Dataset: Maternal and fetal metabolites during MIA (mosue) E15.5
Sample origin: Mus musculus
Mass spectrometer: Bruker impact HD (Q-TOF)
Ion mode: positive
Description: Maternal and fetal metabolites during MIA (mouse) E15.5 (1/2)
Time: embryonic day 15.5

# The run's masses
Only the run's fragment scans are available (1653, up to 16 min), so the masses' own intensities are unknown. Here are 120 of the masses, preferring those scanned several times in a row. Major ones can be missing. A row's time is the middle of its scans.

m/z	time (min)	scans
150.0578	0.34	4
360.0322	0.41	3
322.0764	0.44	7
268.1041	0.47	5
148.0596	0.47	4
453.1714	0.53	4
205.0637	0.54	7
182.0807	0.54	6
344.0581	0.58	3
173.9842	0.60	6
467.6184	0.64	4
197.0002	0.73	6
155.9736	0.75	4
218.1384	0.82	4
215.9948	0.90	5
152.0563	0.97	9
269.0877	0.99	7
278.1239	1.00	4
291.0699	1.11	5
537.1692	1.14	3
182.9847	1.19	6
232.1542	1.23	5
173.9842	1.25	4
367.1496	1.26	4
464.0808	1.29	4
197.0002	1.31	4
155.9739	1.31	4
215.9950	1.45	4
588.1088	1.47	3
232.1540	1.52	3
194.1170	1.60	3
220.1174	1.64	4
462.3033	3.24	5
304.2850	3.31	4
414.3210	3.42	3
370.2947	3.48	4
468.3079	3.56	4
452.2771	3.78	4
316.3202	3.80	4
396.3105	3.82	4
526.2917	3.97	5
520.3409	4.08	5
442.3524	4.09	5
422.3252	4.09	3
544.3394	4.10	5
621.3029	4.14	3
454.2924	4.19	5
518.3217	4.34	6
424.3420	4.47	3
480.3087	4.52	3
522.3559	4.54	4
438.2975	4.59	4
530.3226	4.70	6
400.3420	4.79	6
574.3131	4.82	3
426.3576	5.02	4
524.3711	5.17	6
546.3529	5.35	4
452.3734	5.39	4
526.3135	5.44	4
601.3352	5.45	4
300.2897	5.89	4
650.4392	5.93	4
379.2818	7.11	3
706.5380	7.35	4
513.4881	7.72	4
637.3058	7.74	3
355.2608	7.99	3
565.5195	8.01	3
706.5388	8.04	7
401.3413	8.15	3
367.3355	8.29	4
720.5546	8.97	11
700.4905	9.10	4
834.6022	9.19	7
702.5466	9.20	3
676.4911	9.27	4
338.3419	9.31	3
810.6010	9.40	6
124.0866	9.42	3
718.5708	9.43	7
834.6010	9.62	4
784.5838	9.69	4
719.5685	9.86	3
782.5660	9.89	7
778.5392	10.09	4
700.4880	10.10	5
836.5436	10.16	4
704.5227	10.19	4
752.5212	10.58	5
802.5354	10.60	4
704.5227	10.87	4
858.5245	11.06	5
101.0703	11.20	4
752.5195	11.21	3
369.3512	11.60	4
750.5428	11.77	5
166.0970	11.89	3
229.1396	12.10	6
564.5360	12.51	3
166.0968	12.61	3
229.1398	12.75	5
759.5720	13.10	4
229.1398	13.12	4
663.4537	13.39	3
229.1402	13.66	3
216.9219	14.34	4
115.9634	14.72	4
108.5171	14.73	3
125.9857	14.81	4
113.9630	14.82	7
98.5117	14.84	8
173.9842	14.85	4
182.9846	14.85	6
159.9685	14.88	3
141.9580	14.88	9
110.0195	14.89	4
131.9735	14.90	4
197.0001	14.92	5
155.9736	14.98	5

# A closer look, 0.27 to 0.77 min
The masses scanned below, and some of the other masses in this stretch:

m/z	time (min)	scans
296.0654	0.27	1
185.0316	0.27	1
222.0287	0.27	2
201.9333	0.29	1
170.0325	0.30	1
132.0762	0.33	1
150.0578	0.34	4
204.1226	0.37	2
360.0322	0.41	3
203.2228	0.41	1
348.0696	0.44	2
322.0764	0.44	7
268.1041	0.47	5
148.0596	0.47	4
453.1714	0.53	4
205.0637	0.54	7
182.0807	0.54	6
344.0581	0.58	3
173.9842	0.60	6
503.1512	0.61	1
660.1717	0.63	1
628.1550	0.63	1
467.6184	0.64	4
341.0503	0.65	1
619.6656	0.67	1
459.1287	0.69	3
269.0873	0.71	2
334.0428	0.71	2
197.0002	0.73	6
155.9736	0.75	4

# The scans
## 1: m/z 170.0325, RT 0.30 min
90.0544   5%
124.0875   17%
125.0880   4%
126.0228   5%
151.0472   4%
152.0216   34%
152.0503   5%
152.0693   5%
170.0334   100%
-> Composition C4H9KN3O2+; not identified further. Another ion of the same compound would help confirm this.

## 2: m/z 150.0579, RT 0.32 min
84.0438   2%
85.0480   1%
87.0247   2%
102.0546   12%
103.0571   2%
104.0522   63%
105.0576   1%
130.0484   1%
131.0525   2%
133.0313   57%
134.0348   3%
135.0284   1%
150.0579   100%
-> [M+H]+ of C5H11NO2S: Methionine, CSCCC(N)C(=O)O. Likely class: Carboxylic acids and derivatives.
Peak assignments: m/z 150.0579 precursor | m/z 133.0313 C5H9O2S+ (NH3 lost) | m/z 104.0522 C4H10NS+ (CH2O2 lost) | m/z 102.0546 C4H8NO2+ (CH4S lost)
Ranked candidates for C5H11NO2S [M+H]+: Methionine, CSCCC(N)C(=O)O (91%) | not listed (9%)

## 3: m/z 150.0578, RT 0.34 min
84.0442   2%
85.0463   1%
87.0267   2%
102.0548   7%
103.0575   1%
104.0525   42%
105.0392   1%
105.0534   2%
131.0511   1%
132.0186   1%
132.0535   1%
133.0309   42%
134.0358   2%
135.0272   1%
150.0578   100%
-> [M+H]+ of C5H11NO2S: Methionine, CSCCC(N)C(=O)O.
Peak assignments: m/z 150.0578 precursor | m/z 133.0309 C5H9O2S+ (NH3 lost) | m/z 104.0525 C4H10NS+ (CH2O2 lost) | m/z 102.0548 C4H8NO2+ (CH4S lost)
Ranked candidates for C5H11NO2S [M+H]+: Methionine, CSCCC(N)C(=O)O (91%) | not listed (9%)

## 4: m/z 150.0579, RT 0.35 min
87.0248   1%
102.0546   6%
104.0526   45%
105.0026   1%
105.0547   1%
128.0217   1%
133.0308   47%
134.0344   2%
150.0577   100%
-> [M+H]+ of C5H11NO2S: Methionine, CSCCC(N)C(=O)O.
Peak assignments: m/z 150.0577 precursor | m/z 133.0308 C5H9O2S+ (NH3 lost) | m/z 104.0526 C4H10NS+ (CH2O2 lost) | m/z 102.0546 C4H8NO2+ (CH4S lost)
Ranked candidates for C5H11NO2S [M+H]+: Methionine, CSCCC(N)C(=O)O (91%) | not listed (9%)

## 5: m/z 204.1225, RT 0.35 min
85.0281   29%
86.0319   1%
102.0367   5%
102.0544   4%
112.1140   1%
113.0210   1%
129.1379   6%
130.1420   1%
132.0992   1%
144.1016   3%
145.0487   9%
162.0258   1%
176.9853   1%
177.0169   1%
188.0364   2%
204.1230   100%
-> Composition C9H18NO4+; not identified further.
Peak assignments: m/z 204.1230 precursor | m/z 145.0487 C6H9O4+ (C3H9N lost) | m/z 144.1016 C7H14NO2+ (C2H4O2 lost) | m/z 102.0544 C4H8NO2+ | m/z 85.0281 C4H5O2+

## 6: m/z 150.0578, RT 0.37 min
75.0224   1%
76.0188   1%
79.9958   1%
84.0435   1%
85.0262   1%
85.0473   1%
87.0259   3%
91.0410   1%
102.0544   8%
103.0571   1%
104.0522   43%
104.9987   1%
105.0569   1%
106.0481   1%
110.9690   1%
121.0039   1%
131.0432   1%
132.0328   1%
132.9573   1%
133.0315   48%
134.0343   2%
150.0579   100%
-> [M+H]+ of C5H11NO2S: Methionine, CSCCC(N)C(=O)O. Likely class: Carboxylic acids and derivatives.
Peak assignments: m/z 150.0579 precursor | m/z 133.0315 C5H9O2S+ (NH3 lost) | m/z 104.0522 C4H10NS+ (CH2O2 lost) | m/z 102.0544 C4H8NO2+ (CH4S lost) | m/z 87.0259 C4H7S+ (CH5NO2 lost)
Ranked candidates for C5H11NO2S [M+H]+: Methionine, CSCCC(N)C(=O)O (91%) | not listed (9%)

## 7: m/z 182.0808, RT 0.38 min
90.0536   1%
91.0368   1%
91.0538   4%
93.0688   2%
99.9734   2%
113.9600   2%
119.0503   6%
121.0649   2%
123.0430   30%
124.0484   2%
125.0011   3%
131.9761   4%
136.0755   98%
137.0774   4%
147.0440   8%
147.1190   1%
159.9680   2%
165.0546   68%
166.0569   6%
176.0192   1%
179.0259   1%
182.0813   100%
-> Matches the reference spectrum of Tyrosine. Formula C9H11NO3, ion [M+H]+, structure C(=O)(O)C(N)Cc1ccc(O)cc1. A positional isomer or stereoisomer could give the same spectrum.
Peak assignments: m/z 182.0813 precursor | m/z 165.0546 C9H9O3+ (NH3 lost) | m/z 147.0440 C9H7O2+ (H2O + NH3 lost) | m/z 136.0755 C8H10NO+ (CH2O2 lost) | m/z 123.0430 C7H7O2+ (C2H5NO lost) | m/z 121.0649 C8H9O+ (CH3NO2 lost) | m/z 91.0538 C7H7+ (C2H5NO3 lost)

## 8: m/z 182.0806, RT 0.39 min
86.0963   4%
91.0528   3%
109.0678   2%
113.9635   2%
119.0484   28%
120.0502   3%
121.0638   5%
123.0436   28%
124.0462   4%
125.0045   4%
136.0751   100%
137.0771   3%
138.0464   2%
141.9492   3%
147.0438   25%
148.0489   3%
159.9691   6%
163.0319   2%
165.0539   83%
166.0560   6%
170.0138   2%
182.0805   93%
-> Tyrosine, C9H11NO3, [M+H]+, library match (level 2). SMILES NC(Cc1ccc(O)cc1)C(=O)O.
Peak assignments: m/z 182.0805 precursor | m/z 165.0539 C9H9O3+ (NH3 lost) | m/z 147.0438 C9H7O2+ (H2O + NH3 lost) | m/z 136.0751 C8H10NO+ (CH2O2 lost) | m/z 123.0436 C7H7O2+ (C2H5NO lost) | m/z 121.0638 C8H9O+ (CH3NO2 lost) | m/z 119.0484 C8H7O+ (CH5NO2 lost)

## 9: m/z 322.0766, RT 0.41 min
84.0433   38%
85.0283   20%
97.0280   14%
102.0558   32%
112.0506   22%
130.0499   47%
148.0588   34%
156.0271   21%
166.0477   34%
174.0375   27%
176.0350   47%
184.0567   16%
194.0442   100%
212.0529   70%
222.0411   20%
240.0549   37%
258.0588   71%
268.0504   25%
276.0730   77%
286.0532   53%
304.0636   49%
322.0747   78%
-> C11H16NO10+; most likely C11H15NO10 as [M+H]+. No structure assigned.
Peak assignments: m/z 322.0747 precursor | m/z 304.0636 C11H14NO9+ (H2O lost) | m/z 258.0588 C10H12NO7+ (CH2O2 + H2O lost) | m/z 194.0442 C9H8NO4+ | m/z 130.0499 C5H8NO3+ | m/z 97.0280 C5H5O2+ | m/z 85.0283 C4H5O2+ | m/z 84.0433 C4H6NO+
Ranked candidates for C11H15NO10 [M+H]+: O=C(O)CCC(NC(=O)CC(O)(CC(=O)O)C(=O)O)C(=O)O (37%) | O=C(O)CCC(NC(=O)C(O)(CC(=O)O)CC(=O)O)C(=O)O (11%) | NC(CCC(=O)O)C(=O)OC(CC(=O)O)(CC(=O)O)C(=O)O (6%) | not listed (46%)

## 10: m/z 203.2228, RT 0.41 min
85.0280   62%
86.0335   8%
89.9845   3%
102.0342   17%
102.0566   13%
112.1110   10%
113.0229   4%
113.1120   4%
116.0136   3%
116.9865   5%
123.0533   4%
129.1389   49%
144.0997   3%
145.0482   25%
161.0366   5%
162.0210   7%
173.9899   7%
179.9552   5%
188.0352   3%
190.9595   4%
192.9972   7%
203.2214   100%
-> Tentative composition C10H27N4+.

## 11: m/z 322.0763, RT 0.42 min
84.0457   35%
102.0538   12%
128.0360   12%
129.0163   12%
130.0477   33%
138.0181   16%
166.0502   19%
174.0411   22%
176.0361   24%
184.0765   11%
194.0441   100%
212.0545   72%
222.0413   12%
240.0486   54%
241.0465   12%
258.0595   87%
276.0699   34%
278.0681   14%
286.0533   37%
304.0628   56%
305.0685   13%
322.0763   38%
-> C11H16NO10+; most likely C11H15NO10 as [M+H]+. No structure assigned.
Peak assignments: m/z 322.0763 precursor | m/z 286.0533 C11H12NO8+ (2 H2O lost) | m/z 276.0699 C10H14NO8+ (CH2O2 lost) | m/z 258.0595 C10H12NO7+ (CH2O2 + H2O lost) | m/z 240.0486 C10H10NO6+ | m/z 212.0545 C9H10NO5+ | m/z 194.0441 C9H8NO4+ | m/z 166.0502 C8H8NO3+ | m/z 138.0181 C6H4NO3+ | m/z 102.0538 C4H8NO2+
Ranked candidates for C11H15NO10 [M+H]+: O=C(O)CCC(NC(=O)CC(O)(CC(=O)O)C(=O)O)C(=O)O (37%) | O=C(O)CCC(NC(=O)C(O)(CC(=O)O)CC(=O)O)C(=O)O (11%) | NC(CCC(=O)O)C(=O)OC(CC(=O)O)(CC(=O)O)C(=O)O (6%) | not listed (46%)

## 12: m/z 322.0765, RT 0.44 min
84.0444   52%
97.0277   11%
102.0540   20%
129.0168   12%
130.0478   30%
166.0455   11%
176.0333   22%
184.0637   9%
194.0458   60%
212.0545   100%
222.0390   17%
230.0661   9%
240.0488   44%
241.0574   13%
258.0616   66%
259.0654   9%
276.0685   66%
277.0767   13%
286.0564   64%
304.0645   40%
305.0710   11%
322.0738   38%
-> C11H16NO10+; most likely C11H15NO10 as [M+H]+. No structure assigned.
Peak assignments: m/z 322.0738 precursor | m/z 304.0645 C11H14NO9+ (H2O lost) | m/z 241.0574 C10H11NO6+• | m/z 240.0488 C10H10NO6+ | m/z 230.0661 C9H12NO6+ (C2H4O4 lost) | m/z 222.0390 C10H8NO5+ | m/z 212.0545 C9H10NO5+ | m/z 176.0333 C9H6NO3+ | m/z 129.0168 C5H5O4+ | m/z 102.0540 C4H8NO2+ | m/z 97.0277 C5H5O2+ | m/z 84.0444 C4H6NO+
Ranked candidates for C11H15NO10 [M+H]+: O=C(O)CCC(NC(=O)CC(O)(CC(=O)O)C(=O)O)C(=O)O (19%) | O=C(O)CCC(NC(=O)C(O)(CC(=O)O)CC(=O)O)C(=O)O (6%) | not listed (75%)

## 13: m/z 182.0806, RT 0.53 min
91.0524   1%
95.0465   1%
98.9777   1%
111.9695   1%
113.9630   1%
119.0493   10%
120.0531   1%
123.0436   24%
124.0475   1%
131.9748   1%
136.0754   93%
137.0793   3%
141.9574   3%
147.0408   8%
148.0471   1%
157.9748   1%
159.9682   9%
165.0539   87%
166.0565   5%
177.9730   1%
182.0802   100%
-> [M+H]+ of Tyrosine (C9H11NO3); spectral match. NC(Cc1ccc(O)cc1)C(=O)O Stereochemistry is not determined.
Peak assignments: m/z 182.0802 precursor | m/z 165.0539 C9H9O3+ (NH3 lost) | m/z 136.0754 C8H10NO+ (CH2O2 lost) | m/z 123.0436 C7H7O2+ (C2H5NO lost) | m/z 119.0493 C8H7O+ (CH5NO2 lost)

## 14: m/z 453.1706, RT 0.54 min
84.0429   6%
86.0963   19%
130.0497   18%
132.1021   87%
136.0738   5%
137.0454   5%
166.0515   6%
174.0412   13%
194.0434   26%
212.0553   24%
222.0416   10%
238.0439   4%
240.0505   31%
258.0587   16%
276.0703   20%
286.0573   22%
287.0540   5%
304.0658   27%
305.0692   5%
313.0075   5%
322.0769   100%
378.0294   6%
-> Fragments with one fitting formula: 132.1021 C6H14NO2+, 130.0497 C5H8NO3+, 86.0963 C5H12N+. Formula: undetermined. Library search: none.

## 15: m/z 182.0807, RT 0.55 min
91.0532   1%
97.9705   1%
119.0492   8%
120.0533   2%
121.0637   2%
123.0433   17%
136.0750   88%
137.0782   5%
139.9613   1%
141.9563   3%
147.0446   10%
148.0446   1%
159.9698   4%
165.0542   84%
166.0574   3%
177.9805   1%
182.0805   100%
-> C9H11NO3, seen as [M+H]+. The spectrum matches Tyrosine, NC(Cc1ccc(O)cc1)C(=O)O (MSI level 2).
Peak assignments: m/z 182.0805 precursor | m/z 165.0542 C9H9O3+ (NH3 lost) | m/z 136.0750 C8H10NO+ (CH2O2 lost) | m/z 123.0433 C7H7O2+ (C2H5NO lost) | m/z 119.0492 C8H7O+ (CH5NO2 lost)

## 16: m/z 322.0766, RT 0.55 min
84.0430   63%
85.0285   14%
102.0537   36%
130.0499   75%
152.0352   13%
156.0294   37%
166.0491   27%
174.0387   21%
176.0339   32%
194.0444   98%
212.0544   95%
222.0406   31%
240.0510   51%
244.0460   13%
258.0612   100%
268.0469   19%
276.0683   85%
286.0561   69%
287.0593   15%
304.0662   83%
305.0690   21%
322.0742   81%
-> C11H16NO10+; most likely C11H15NO10 as [M+H]+. No structure assigned.
Peak assignments: m/z 322.0742 precursor | m/z 304.0662 C11H14NO9+ (H2O lost) | m/z 286.0561 C11H12NO8+ (2 H2O lost) | m/z 258.0612 C10H12NO7+ (CH2O2 + H2O lost) | m/z 212.0544 C9H10NO5+ | m/z 194.0444 C9H8NO4+ | m/z 176.0339 C9H6NO3+ | m/z 174.0387 C6H8NO5+ | m/z 166.0491 C8H8NO3+ | m/z 156.0294 C6H6NO4+ | m/z 130.0499 C5H8NO3+ | m/z 102.0537 C4H8NO2+ | m/z 85.0285 C4H5O2+
Ranked candidates for C11H15NO10 [M+H]+: O=C(O)CCC(NC(=O)CC(O)(CC(=O)O)C(=O)O)C(=O)O (37%) | O=C(O)CCC(NC(=O)C(O)(CC(=O)O)CC(=O)O)C(=O)O (11%) | NC(CCC(=O)O)C(=O)OC(CC(=O)O)(CC(=O)O)C(=O)O (6%) | not listed (46%)

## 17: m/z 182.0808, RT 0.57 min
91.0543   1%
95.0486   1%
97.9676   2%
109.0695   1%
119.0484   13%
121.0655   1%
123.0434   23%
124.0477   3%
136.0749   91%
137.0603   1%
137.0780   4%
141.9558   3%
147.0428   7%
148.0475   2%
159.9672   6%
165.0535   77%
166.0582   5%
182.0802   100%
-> Level 2: Tyrosine | C9H11NO3 | [M+H]+ | NC(Cc1ccc(O)cc1)C(=O)O No standard was run, so an isomer is possible.
Peak assignments: m/z 182.0802 precursor | m/z 165.0535 C9H9O3+ (NH3 lost) | m/z 147.0428 C9H7O2+ (H2O + NH3 lost) | m/z 136.0749 C8H10NO+ (CH2O2 lost) | m/z 123.0434 C7H7O2+ (C2H5NO lost) | m/z 119.0484 C8H7O+ (CH5NO2 lost)

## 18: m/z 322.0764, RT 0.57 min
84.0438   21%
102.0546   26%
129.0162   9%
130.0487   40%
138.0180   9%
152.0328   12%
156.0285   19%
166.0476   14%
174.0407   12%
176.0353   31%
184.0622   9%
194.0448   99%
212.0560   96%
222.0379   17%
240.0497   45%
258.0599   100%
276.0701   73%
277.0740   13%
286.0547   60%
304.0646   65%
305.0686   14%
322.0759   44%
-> C11H16NO10+; most likely C11H15NO10 as [M+H]+. No structure assigned. Likely class: Carboxylic acids and derivatives.
Peak assignments: m/z 322.0759 precursor | m/z 304.0646 C11H14NO9+ (H2O lost) | m/z 286.0547 C11H12NO8+ (2 H2O lost) | m/z 276.0701 C10H14NO8+ (CH2O2 lost) | m/z 258.0599 C10H12NO7+ (CH2O2 + H2O lost) | m/z 240.0497 C10H10NO6+ | m/z 222.0379 C10H8NO5+ | m/z 194.0448 C9H8NO4+ | m/z 156.0285 C6H6NO4+ | m/z 152.0328 C7H6NO3+ | m/z 138.0180 C6H4NO3+ | m/z 130.0487 C5H8NO3+ | m/z 102.0546 C4H8NO2+ | m/z 84.0438 C4H6NO+
Ranked candidates for C11H15NO10 [M+H]+: O=C(O)CCC(NC(=O)CC(O)(CC(=O)O)C(=O)O)C(=O)O (19%) | O=C(O)CCC(NC(=O)C(O)(CC(=O)O)CC(=O)O)C(=O)O (6%) | not listed (75%)

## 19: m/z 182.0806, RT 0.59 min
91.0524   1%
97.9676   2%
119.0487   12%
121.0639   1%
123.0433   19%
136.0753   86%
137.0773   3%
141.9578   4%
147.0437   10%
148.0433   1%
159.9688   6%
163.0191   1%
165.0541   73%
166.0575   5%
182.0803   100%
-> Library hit: Tyrosine; C9H11NO3; [M+H]+; NC(Cc1ccc(O)cc1)C(=O)O.
Peak assignments: m/z 182.0803 precursor | m/z 165.0541 C9H9O3+ (NH3 lost) | m/z 147.0437 C9H7O2+ (H2O + NH3 lost) | m/z 136.0753 C8H10NO+ (CH2O2 lost) | m/z 123.0433 C7H7O2+ (C2H5NO lost) | m/z 119.0487 C8H7O+ (CH5NO2 lost)

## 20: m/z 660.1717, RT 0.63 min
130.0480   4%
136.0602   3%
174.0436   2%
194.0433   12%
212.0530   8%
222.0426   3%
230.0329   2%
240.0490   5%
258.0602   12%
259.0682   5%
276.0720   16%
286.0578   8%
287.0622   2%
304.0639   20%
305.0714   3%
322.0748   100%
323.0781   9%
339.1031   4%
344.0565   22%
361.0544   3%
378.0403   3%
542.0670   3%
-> C22H34N3O20+; most likely C11H15NO10 as [2M+NH4]+. No structure assigned. Likely class: Carboxylic acids and derivatives. Another ion of the same compound would help confirm this.
Peak assignments: m/z 344.0565 C8H14N3O12+ | m/z 322.0748 C11H16NO10+ | m/z 304.0639 C11H14NO9+ | m/z 276.0720 C13H12N2O5+• | m/z 258.0602 C10H12NO7+ | m/z 240.0490 C10H10NO6+ | m/z 194.0433 C9H8NO4+

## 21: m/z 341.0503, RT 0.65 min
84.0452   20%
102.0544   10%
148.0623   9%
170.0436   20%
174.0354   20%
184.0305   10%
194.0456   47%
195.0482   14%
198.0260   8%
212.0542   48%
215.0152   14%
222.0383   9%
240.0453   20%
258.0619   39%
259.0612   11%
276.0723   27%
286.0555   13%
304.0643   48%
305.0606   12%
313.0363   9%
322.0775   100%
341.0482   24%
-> Fragments with one fitting formula: 102.0544 C4H8NO2+. Formula: undetermined. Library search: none.

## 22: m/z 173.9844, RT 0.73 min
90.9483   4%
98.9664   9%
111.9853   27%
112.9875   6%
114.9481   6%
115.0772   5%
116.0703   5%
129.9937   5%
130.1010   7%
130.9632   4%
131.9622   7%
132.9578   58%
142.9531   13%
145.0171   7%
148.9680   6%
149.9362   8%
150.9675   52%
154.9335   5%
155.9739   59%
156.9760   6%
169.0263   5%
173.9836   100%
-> Likely inorganic or metal-containing ion.

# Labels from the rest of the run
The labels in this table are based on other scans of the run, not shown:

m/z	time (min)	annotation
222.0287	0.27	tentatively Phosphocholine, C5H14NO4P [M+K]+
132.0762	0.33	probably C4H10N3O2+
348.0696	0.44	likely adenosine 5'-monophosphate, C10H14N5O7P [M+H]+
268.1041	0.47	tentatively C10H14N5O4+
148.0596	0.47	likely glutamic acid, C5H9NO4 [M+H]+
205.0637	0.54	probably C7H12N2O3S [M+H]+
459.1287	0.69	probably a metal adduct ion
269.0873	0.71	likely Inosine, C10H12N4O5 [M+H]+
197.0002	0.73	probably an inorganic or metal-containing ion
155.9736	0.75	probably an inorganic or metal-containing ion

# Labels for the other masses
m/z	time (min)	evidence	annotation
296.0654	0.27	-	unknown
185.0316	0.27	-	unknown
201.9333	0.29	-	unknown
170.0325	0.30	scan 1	probably C4H9KN3O2+
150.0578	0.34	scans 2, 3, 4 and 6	Methionine, C5H11NO2S [M+H]+
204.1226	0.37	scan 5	C9H18NO4+
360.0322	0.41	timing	probably [M+K]+ of the molecule that gives 322.0764 (C11H15NO10)
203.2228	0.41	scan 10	tentatively C10H27N4+
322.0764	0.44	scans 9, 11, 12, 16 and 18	probably C11H15NO10 [M+H]+
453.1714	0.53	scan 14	unknown
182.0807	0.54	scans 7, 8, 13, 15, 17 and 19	putatively Tyrosine, C9H11NO3 [M+H]+
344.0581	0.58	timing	probably [M+Na]+ of the molecule that gives 660.1717 (C11H15NO10)
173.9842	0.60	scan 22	probably an inorganic or metal-containing ion
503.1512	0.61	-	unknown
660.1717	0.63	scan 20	probably C11H15NO10 [2M+NH4]+
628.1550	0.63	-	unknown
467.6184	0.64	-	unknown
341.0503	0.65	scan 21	unknown
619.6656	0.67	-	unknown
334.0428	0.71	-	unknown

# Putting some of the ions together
- At 0.44 min, 2 masses probably come from one molecule, C11H15NO10: 322.0764 [M+H]+ and 360.0322 [M+K]+.
- At 0.63 min, 2 masses probably come from one molecule, C11H15NO10: 660.1717 [2M+NH4]+ and 344.0581 [M+Na]+.